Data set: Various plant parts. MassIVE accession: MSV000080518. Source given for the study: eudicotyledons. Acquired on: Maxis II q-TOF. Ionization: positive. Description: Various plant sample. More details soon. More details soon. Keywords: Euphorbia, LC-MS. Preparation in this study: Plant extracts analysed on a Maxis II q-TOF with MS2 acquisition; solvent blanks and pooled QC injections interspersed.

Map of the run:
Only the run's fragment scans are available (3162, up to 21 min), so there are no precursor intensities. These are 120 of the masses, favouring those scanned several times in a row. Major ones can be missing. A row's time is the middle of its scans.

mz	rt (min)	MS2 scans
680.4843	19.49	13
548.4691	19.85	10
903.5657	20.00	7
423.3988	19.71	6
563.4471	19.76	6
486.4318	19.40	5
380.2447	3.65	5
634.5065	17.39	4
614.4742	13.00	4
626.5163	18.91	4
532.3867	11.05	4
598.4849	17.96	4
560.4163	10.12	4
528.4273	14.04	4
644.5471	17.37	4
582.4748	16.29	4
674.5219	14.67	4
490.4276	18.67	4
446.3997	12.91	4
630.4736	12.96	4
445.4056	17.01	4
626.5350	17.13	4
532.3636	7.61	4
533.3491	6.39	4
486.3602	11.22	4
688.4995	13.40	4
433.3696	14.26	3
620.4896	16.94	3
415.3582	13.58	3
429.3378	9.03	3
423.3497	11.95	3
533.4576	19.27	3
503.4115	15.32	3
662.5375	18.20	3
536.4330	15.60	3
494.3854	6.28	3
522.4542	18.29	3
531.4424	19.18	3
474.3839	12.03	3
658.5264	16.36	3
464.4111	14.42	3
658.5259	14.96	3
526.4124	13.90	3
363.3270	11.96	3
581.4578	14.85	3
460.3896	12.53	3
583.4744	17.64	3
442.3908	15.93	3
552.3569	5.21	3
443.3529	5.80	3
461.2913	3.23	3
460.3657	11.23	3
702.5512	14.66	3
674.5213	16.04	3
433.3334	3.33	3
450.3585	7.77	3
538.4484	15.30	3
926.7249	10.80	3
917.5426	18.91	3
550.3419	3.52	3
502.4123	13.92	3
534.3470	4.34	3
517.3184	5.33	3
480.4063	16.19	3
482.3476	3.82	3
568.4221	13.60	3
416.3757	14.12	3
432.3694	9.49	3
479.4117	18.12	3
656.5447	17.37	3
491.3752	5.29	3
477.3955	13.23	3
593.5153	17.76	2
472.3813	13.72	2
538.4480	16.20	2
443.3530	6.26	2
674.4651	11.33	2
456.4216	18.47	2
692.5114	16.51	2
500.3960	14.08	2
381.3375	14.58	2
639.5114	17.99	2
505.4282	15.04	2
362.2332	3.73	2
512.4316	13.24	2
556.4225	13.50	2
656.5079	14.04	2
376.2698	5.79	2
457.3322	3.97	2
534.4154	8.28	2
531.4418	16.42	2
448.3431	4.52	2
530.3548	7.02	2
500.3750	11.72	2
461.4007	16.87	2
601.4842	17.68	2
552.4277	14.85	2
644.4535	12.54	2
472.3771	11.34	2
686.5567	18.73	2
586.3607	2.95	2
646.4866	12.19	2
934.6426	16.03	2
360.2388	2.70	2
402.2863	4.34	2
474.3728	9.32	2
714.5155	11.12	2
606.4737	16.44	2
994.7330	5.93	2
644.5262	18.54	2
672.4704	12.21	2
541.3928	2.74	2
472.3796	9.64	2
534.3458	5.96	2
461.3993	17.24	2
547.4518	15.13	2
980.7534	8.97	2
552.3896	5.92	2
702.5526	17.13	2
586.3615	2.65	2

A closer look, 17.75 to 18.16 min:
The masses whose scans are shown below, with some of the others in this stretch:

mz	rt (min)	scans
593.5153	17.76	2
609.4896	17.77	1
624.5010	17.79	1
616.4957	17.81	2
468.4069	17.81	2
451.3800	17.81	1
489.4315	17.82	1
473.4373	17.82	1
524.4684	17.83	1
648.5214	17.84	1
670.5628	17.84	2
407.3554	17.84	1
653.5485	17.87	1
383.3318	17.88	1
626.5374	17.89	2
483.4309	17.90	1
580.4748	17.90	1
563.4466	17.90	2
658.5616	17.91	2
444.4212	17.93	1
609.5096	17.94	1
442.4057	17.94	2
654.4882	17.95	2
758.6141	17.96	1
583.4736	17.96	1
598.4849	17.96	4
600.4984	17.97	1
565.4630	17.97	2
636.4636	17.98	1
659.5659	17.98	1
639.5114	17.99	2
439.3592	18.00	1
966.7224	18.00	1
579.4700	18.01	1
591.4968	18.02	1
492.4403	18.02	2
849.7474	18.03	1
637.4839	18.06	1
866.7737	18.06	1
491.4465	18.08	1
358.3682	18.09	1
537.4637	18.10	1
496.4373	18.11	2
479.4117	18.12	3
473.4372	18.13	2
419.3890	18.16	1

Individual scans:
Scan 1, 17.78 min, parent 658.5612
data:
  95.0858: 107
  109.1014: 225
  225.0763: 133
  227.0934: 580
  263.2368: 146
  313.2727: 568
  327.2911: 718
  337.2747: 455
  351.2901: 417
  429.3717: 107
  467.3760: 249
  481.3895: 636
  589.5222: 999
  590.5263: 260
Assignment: Ion formula C38H76NO7+; adduct and structure open. Estimated probability 0.91.
Peak assignments:
  351.2901: C22H39O3+
  337.2747: C21H37O3+
  327.2911: C20H39O3+
  263.2368: C18H31O+
  227.0934: C11H15O5+
  225.0763: C11H13O5+
  109.1014: C8H13+
  95.0858: C7H11+

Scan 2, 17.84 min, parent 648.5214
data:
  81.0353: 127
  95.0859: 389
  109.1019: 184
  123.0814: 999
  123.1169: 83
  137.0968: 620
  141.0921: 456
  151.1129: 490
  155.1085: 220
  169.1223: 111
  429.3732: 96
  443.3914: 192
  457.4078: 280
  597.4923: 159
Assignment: Ion formula C37H71NNaO6+; adduct and structure open. Another ion of the same compound would help confirm this. Estimated probability 0.92.
Peak assignments:
  429.3732: C27H50NaO2+
  169.1223: C10H17O2+
  151.1129: C10H15O+
  141.0921: C8H13O2+
  137.0968: C9H13O+
  123.0814: C8H11O+
  109.1019: C8H13+
  95.0859: C7H11+

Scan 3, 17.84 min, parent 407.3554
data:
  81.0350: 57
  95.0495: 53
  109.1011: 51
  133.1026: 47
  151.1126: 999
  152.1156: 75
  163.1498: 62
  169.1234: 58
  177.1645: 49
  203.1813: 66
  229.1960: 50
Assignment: Small ions: 109.1011 C8H13+. Candidate ion formulas, none certain: C26H47O3+ 0.20. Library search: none.

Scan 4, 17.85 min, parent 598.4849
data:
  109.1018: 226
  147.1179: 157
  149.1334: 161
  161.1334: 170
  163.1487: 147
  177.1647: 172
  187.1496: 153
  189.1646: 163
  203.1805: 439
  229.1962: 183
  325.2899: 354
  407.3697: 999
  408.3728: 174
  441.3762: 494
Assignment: Likely formula C38H60O4 ([M+NH4]+, ion C38H64NO4+). Estimated probability 0.92.
Peak assignments:
  441.3762: C30H49O2+
  407.3697: C30H47+
  325.2899: C24H37+
  229.1962: C17H25+
  203.1805: C15H23+
  189.1646: C14H21+
  187.1496: C14H19+
  177.1647: C13H21+
  109.1018: C8H13+

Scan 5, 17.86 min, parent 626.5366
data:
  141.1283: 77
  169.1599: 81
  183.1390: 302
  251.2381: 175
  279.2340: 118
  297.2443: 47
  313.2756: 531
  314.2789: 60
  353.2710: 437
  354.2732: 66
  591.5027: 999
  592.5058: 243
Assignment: Tentative composition C37H72NO6+.
Peak assignments:
  591.5027: C37H67O5+ (loss of H2O + NH3)
  353.2710: C21H37O4+
  313.2756: C19H37O3+
  297.2443: C18H33O3+
  279.2340: C18H31O2+
  251.2381: C17H31O+
  183.1390: C11H19O2+
  169.1599: C11H21O+
  141.1283: C9H17O+

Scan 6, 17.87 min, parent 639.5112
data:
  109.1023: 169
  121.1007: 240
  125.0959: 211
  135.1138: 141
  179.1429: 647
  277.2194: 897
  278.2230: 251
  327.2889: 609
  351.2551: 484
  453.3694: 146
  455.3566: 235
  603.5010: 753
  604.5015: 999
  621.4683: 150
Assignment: Ion formula C40H67N2O4+; adduct and structure open. Another ion of the same compound would help confirm this. Estimated probability 0.93.
Peak assignments:
  604.5015: C40H64N2O2+•
  455.3566: C30H47O3+
  453.3694: C26H49N2O4+
  351.2551: C21H35O4+
  327.2889: C20H39O3+
  179.1429: C12H19O+
  125.0959: C8H13O+
  109.1023: C8H13+

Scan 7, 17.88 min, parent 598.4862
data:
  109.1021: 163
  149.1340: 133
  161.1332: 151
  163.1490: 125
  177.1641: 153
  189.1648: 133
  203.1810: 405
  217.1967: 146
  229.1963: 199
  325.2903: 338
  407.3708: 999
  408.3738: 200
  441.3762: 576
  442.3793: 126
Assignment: Likely formula C38H60O4 ([M+NH4]+, ion C38H64NO4+). Estimated probability 0.92.
Peak assignments:
  441.3762: C30H49O2+
  407.3708: C30H47+
  325.2903: C24H37+
  229.1963: C17H25+
  217.1967: C16H25+
  203.1810: C15H23+
  189.1648: C14H21+
  177.1641: C13H21+
  109.1021: C8H13+

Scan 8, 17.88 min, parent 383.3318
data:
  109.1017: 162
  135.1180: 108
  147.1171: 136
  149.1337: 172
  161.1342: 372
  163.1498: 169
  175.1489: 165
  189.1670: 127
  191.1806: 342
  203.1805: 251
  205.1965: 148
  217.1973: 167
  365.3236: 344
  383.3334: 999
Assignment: Ion formula C27H43O+; adduct and structure open. Estimated probability 0.99.
Peak assignments:
  383.3334: precursor
  365.3236: C27H41+ (loss of H2O)
  217.1973: C16H25+
  205.1965: C15H25+
  203.1805: C15H23+
  191.1806: C14H23+
  109.1017: C8H13+

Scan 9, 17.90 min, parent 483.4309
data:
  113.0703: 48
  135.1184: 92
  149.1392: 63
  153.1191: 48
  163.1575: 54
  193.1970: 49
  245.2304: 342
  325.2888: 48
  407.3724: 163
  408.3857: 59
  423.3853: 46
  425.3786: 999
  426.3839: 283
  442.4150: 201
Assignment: Tentative composition C32H55N2O+. This scan alone may not settle the call. Estimated probability 0.73.
Peak assignments:
  425.3786: C30H49O+ (loss of C2H6N2)
  325.2888: C24H37+
  193.1970: C14H25+
  113.0703: C5H9N2O+

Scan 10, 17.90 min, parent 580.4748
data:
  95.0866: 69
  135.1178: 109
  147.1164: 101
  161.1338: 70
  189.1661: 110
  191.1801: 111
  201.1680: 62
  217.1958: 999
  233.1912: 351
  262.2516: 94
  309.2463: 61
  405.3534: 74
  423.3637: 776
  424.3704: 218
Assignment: Tentative composition C38H62NO3+. Another ion of the same compound would help confirm this. Estimated probability 0.83.
Peak assignments:
  424.3704: C30H48O+•
  423.3637: C30H47O+
  405.3534: C30H45+
  233.1912: C16H25O+
  217.1958: C16H25+
  191.1801: C14H23+
  95.0866: C7H11+

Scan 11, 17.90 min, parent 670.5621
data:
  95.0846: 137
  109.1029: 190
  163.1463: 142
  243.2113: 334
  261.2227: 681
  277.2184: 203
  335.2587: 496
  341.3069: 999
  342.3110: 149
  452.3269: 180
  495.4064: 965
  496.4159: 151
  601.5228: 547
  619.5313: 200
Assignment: Tentative composition C39H76NO7+.
Peak assignments:
  495.4064: C30H55O5+
  341.3069: C21H41O3+
  335.2587: C21H35O3+
  277.2184: C18H29O2+
  261.2227: C18H29O+
  243.2113: C18H27+

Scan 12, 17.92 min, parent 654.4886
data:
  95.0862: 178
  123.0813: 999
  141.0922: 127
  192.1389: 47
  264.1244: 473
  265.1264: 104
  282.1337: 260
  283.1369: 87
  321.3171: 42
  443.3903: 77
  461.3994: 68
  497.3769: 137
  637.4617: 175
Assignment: Neutral losses: NH3 to 637.4617. Small ions: 141.0922 C8H13O2+, 123.0813 C8H11O+, 95.0862 C7H11+. Candidate ion formulas, none certain: C36H68N3O5S+ 0.20; C39H64N3O5+ 0.09. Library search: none.

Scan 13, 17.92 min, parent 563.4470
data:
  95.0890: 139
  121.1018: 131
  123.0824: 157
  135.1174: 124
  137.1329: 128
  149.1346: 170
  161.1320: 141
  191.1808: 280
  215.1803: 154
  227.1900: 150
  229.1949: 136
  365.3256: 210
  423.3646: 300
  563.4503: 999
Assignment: Elutes with scan 4, and the two masses fit one molecule, C38H60O4, as [M+NH4]+ there and [M+H-H2O]+ here. The ion is then C38H59O3+.

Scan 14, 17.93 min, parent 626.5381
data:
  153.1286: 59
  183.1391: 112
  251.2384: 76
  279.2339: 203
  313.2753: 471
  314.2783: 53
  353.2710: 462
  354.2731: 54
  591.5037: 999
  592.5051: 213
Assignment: Tentative composition C37H72NO6+.
Peak assignments:
  591.5037: C37H67O5+ (loss of H2O + NH3)
  353.2710: C21H37O4+
  313.2753: C19H37O3+
  279.2339: C18H31O2+
  251.2384: C17H31O+
  183.1391: C11H19O2+
  153.1286: C10H17O+

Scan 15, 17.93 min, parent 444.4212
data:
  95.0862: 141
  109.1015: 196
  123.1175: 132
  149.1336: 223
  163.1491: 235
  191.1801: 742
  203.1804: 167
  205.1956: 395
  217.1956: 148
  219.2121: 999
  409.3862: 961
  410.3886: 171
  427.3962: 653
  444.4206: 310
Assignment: Likely formula C30H50O ([M+NH4]+, ion C30H54NO+). Estimated probability 0.75.
Chance of each structure for C30H50O [M+NH4]+:
  0.22 beta-amyrin, CC1(C)CCC2(C)CCC3(C)C(=CCC4C5(C)CCC(O)C(C)(C)C5CCC43C)C2C1
  0.04 CC(C)C1=C2CCC3(C)C(CCC4C5(C)CCC(O)C(C)(C)C5CCC43C)C2(C)CC1
  0.74 something else
Peak assignments:
  444.4206: precursor
  427.3962: C30H51O+ (loss of NH3)
  409.3862: C30H49+ (loss of H2O + NH3)
  219.2121: C16H27+
  217.1956: C16H25+
  205.1956: C15H25+
  203.1804: C15H23+
  191.1801: C14H23+
  109.1015: C8H13+
  95.0862: C7H11+

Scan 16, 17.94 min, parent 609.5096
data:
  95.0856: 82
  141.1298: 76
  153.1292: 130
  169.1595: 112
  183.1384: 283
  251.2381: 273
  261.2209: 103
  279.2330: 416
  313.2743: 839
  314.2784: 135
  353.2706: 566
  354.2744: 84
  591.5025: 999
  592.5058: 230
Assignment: Tentative composition C37H69O6+.
Peak assignments:
  591.5025: C37H67O5+ (loss of H2O)
  353.2706: C21H37O4+
  313.2743: C19H37O3+
  279.2330: C18H31O2+
  261.2209: C18H29O+
  251.2381: C17H31O+
  183.1384: C11H19O2+
  169.1595: C11H21O+
  95.0856: C7H11+

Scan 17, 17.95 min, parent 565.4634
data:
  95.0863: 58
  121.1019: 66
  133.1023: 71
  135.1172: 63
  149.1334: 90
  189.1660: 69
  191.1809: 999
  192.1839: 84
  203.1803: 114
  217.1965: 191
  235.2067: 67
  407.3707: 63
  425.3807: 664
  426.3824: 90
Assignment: Likely formula C38H60O3 ([M+H]+, ion C38H61O3+). Estimated probability 0.96. Class: Prenol lipids.
Peak assignments:
  425.3807: C30H49O+
  407.3707: C30H47+
  235.2067: C16H27O+
  217.1965: C16H25+
  203.1803: C15H23+
  191.1809: C14H23+
  95.0863: C7H11+

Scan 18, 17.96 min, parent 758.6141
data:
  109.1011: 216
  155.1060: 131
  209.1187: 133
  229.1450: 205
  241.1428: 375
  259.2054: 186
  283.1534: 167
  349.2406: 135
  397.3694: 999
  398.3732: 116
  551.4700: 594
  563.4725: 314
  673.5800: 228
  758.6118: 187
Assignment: Small ions: 109.1011 C8H13+. No formula scored well. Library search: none.

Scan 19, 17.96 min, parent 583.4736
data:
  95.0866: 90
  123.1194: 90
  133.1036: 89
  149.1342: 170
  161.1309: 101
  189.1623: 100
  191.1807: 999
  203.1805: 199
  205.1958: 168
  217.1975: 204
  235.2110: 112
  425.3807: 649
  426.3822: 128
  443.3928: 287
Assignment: Tentative composition C38H63O4+. Estimated probability 0.88. Class: Prenol lipids.
Peak assignments:
  443.3928: C30H51O2+
  425.3807: C30H49O+
  205.1958: C15H25+
  203.1805: C15H23+
  191.1807: C14H23+
  95.0866: C7H11+

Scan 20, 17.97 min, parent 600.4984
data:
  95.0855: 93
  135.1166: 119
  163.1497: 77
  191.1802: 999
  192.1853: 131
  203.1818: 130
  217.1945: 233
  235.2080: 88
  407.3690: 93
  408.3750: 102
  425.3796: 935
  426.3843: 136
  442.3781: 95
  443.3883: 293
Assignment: Tentative composition C38H66NO4+. Estimated probability 0.81. Class: Prenol lipids.
Peak assignments:
  443.3883: C30H51O2+
  425.3796: C30H49O+
  408.3750: C30H48+•
  407.3690: C30H47+
  235.2080: C16H27O+
  217.1945: C16H25+
  191.1802: C14H23+
  95.0855: C7H11+

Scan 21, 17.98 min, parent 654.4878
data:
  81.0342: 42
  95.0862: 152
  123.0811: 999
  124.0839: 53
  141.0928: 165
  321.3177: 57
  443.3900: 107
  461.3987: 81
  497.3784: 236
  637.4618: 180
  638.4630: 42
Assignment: Neutral losses: NH3 to 637.4618. Small ions: 95.0862 C7H11+. Candidate ion formulas, none certain: C44H64NO3+ 0.38. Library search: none.

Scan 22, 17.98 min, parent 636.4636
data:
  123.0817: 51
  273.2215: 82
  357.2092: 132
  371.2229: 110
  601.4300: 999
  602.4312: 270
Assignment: Likely formula C40H58O5 ([M+NH4]+, ion C40H62NO5+). Estimated probability 0.97.
Peak assignments:
  601.4300: C40H57O4+ (loss of H2O + NH3)
  371.2229: C23H31O4+
  357.2092: C22H29O4+
  273.2215: C19H29O+
  123.0817: C8H11O+

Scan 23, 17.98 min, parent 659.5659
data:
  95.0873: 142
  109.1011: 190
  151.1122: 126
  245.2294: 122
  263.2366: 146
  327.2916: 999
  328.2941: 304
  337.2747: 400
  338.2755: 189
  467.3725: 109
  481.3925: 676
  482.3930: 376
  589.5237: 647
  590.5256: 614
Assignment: Tentative composition C38H76NO7+. The selected precursor is its M+1 isotope peak.

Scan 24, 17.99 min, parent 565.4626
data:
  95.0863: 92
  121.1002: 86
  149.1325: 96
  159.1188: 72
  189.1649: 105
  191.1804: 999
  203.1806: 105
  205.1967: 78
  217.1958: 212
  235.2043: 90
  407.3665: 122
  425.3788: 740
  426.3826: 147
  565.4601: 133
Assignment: Likely formula C38H60O3 ([M+H]+, ion C38H61O3+). Estimated probability 0.96. Class: Prenol lipids.
Peak assignments:
  565.4601: precursor
  425.3788: C30H49O+
  407.3665: C30H47+
  217.1958: C16H25+
  205.1967: C15H25+
  203.1806: C15H23+
  191.1804: C14H23+
  189.1649: C14H21+
  95.0863: C7H11+

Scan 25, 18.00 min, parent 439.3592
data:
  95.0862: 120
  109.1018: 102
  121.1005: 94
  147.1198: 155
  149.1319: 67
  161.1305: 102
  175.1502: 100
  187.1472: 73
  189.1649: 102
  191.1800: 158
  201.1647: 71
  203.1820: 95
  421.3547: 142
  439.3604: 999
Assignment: Ion formula C30H47O2+; adduct and structure open. This scan alone may not settle the call.

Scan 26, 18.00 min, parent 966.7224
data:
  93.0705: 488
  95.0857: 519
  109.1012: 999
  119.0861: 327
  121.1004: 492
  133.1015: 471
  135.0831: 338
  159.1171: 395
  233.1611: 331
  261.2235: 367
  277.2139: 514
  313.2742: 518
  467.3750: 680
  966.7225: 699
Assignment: Small ions: 119.0861 C9H11+, 109.1012 C8H13+, 95.0857 C7H11+, 93.0705 C7H9+. No formula scored well. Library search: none.

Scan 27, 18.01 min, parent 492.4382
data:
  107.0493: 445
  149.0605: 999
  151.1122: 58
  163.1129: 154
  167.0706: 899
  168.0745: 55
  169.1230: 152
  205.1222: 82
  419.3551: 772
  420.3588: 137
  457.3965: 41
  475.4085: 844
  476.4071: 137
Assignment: [M+NH4]+ of C31H54O3; a weak lead is octadecyl 3-(3-tert-butyl-4-hydroxyphenyl)propanoate, CCCCCCCCCCCCCCCCCCOC(=O)CCc1ccc(O)c(C(C)(C)C)c1 or something close to it. Estimated probability 0.66. Class: Fatty Acyls.
Peak assignments:
  419.3551: C27H47O3+ (loss of C4H11N)
  205.1222: C13H17O2+
  169.1230: C10H17O2+
  167.0706: C9H11O3+
  163.1129: C11H15O+
  151.1122: C10H15O+
  149.0605: C9H9O2+
  107.0493: C7H7O+

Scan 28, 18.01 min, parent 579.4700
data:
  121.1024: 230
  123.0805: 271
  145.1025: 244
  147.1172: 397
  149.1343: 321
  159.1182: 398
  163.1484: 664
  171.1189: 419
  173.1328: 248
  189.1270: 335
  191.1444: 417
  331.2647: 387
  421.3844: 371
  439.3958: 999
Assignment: Small ions: 173.1328 C13H17+, 145.1025 C11H13+. No formula scored well. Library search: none.

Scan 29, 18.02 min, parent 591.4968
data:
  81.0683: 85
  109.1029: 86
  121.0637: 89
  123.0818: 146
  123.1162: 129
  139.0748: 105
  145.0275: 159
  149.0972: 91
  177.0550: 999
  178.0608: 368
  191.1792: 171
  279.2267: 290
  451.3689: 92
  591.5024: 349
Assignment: Tentative composition C35H68NaO5+. This spectrum alone may not be enough to confirm it.

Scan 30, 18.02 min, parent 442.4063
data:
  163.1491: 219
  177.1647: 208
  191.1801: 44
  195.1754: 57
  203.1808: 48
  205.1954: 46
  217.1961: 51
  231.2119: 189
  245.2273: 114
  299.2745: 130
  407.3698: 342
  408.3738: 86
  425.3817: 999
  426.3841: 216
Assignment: Ion formula C30H52NO+; adduct and structure open. This scan alone may not settle the call. Estimated probability 0.90.
Peak assignments:
  425.3817: C30H49O+ (loss of NH3)
  407.3698: C30H47+ (loss of H2O + NH3)
  299.2745: C22H35+
  245.2273: C18H29+
  231.2119: C17H27+
  217.1961: C16H25+
  205.1954: C15H25+
  203.1808: C15H23+
  195.1754: C13H23O+
  191.1801: C14H23+
  177.1647: C13H21+

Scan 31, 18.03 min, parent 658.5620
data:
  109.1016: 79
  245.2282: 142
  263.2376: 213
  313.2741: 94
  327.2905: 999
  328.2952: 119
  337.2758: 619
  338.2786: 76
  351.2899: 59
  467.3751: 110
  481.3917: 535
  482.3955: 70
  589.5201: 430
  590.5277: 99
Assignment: Tentative composition C38H76NO7+.
Peak assignments:
  351.2899: C22H39O3+
  337.2758: C21H37O3+
  327.2905: C20H39O3+
  313.2741: C19H37O3+
  263.2376: C18H31O+
  245.2282: C18H29+
  109.1016: C8H13+

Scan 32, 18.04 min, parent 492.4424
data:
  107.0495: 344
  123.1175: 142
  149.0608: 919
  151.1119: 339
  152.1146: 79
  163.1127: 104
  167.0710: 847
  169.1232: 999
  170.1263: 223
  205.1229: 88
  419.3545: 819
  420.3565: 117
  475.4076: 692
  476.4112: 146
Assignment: Tentative composition C31H58NO3+. Estimated probability 0.78.
Chance of each structure for C31H54O3 [M+NH4]+:
  0.14 octadecyl 3-(3-tert-butyl-4-hydroxyphenyl)propanoate, CCCCCCCCCCCCCCCCCCOC(=O)CCc1ccc(O)c(C(C)(C)C)c1
  0.04 CCCCCCCCCCCCCCCCCCCCCC(=O)OCCCc1ccc(O)cc1
  0.82 something else
Peak assignments:
  419.3545: C27H47O3+ (loss of C4H11N)
  205.1229: C13H17O2+
  169.1232: C10H17O2+
  167.0710: C9H11O3+
  163.1127: C11H15O+
  151.1119: C10H15O+
  149.0608: C9H9O2+
  107.0495: C7H7O+

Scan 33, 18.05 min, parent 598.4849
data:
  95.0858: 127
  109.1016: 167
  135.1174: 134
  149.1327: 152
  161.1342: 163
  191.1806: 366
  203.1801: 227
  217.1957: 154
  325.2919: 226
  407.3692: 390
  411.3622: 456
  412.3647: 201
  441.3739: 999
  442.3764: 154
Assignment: Likely formula C38H60O4 ([M+NH4]+, ion C38H64NO4+). Estimated probability 0.89.
Peak assignments:
  441.3739: C30H49O2+
  411.3622: C29H47O+
  407.3692: C30H47+
  325.2919: C24H37+
  217.1957: C16H25+
  203.1801: C15H23+
  191.1806: C14H23+
  109.1016: C8H13+
  95.0858: C7H11+

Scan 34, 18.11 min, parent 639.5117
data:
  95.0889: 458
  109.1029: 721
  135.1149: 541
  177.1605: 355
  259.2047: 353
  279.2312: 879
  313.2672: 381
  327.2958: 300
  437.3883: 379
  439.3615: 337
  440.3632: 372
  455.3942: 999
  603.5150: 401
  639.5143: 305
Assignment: Ion formula C40H67N2O4+; adduct and structure open. Another ion of the same compound would help confirm this.

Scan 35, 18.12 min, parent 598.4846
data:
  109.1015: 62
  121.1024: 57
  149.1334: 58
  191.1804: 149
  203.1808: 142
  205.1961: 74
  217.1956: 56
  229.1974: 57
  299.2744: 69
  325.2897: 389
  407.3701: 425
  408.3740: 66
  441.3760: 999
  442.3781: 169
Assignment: Likely formula C38H60O4 ([M+NH4]+, ion C38H64NO4+). Estimated probability 0.91.
Peak assignments:
  441.3760: C30H49O2+
  407.3701: C30H47+
  325.2897: C24H37+
  299.2744: C22H35+
  229.1974: C17H25+
  217.1956: C16H25+
  205.1961: C15H25+
  203.1808: C15H23+
  191.1804: C14H23+
  109.1015: C8H13+

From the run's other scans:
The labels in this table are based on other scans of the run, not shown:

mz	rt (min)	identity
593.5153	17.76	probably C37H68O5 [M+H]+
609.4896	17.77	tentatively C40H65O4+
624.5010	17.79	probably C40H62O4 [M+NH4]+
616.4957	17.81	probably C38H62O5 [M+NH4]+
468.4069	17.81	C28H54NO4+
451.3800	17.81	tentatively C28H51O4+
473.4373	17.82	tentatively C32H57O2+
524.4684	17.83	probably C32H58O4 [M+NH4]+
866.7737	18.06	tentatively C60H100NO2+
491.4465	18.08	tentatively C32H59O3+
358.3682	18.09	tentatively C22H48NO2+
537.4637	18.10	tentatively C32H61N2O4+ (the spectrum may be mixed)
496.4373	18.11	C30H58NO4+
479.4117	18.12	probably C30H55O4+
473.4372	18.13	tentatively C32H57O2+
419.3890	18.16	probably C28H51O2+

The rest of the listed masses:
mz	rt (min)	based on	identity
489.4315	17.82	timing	probably [M+H-H2O]+ of the molecule that gives 524.4684 (C32H58O4)
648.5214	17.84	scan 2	probably C37H71NNaO6+
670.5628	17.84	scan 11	tentatively C39H76NO7+
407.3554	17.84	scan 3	unlabelled
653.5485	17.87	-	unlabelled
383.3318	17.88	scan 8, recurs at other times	C27H43O+ (perhaps background, or a peak's tail)
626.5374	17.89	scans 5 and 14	tentatively C37H72NO6+
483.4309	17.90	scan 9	tentatively C32H55N2O+
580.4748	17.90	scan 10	tentatively C38H62NO3+
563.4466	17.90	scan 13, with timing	probably [M+H-H2O]+ of the molecule that gives 598.4849 (C38H60O4)
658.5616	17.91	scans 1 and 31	C38H76NO7+
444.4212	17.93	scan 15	probably C30H50O [M+NH4]+
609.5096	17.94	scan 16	tentatively C37H69O6+
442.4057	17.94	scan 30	probably C30H52NO+
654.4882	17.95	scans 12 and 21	unlabelled
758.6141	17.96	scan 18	unlabelled
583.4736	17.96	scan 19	tentatively C38H63O4+
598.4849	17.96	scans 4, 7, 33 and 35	probably C38H60O4 [M+NH4]+
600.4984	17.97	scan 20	tentatively C38H66NO4+
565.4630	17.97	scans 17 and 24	probably C38H60O3 [M+H]+
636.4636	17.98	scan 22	probably C40H58O5 [M+NH4]+
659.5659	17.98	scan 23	perhaps an isotope peak of C38H76NO7+
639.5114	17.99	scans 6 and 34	probably C40H67N2O4+
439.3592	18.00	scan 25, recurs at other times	probably C30H47O2+ (perhaps background, or a peak's tail)
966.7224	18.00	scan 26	unlabelled
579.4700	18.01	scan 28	unlabelled
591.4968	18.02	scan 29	tentatively C35H68NaO5+
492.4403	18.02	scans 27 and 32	tentatively octadecyl 3-(3-tert-butyl-4-hydroxyphenyl)propanoate or an isomer, C31H54O3 [M+NH4]+, usually a lab contaminant
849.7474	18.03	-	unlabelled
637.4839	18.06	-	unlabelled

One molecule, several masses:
- At 17.83 min, 2 masses probably come from one molecule, C32H58O4: 524.4684 [M+NH4]+ and 489.4315 [M+H-H2O]+.
- At 17.96 min, 2 masses probably come from one molecule, C38H60O4: 598.4849 [M+NH4]+ and 563.4466 [M+H-H2O]+.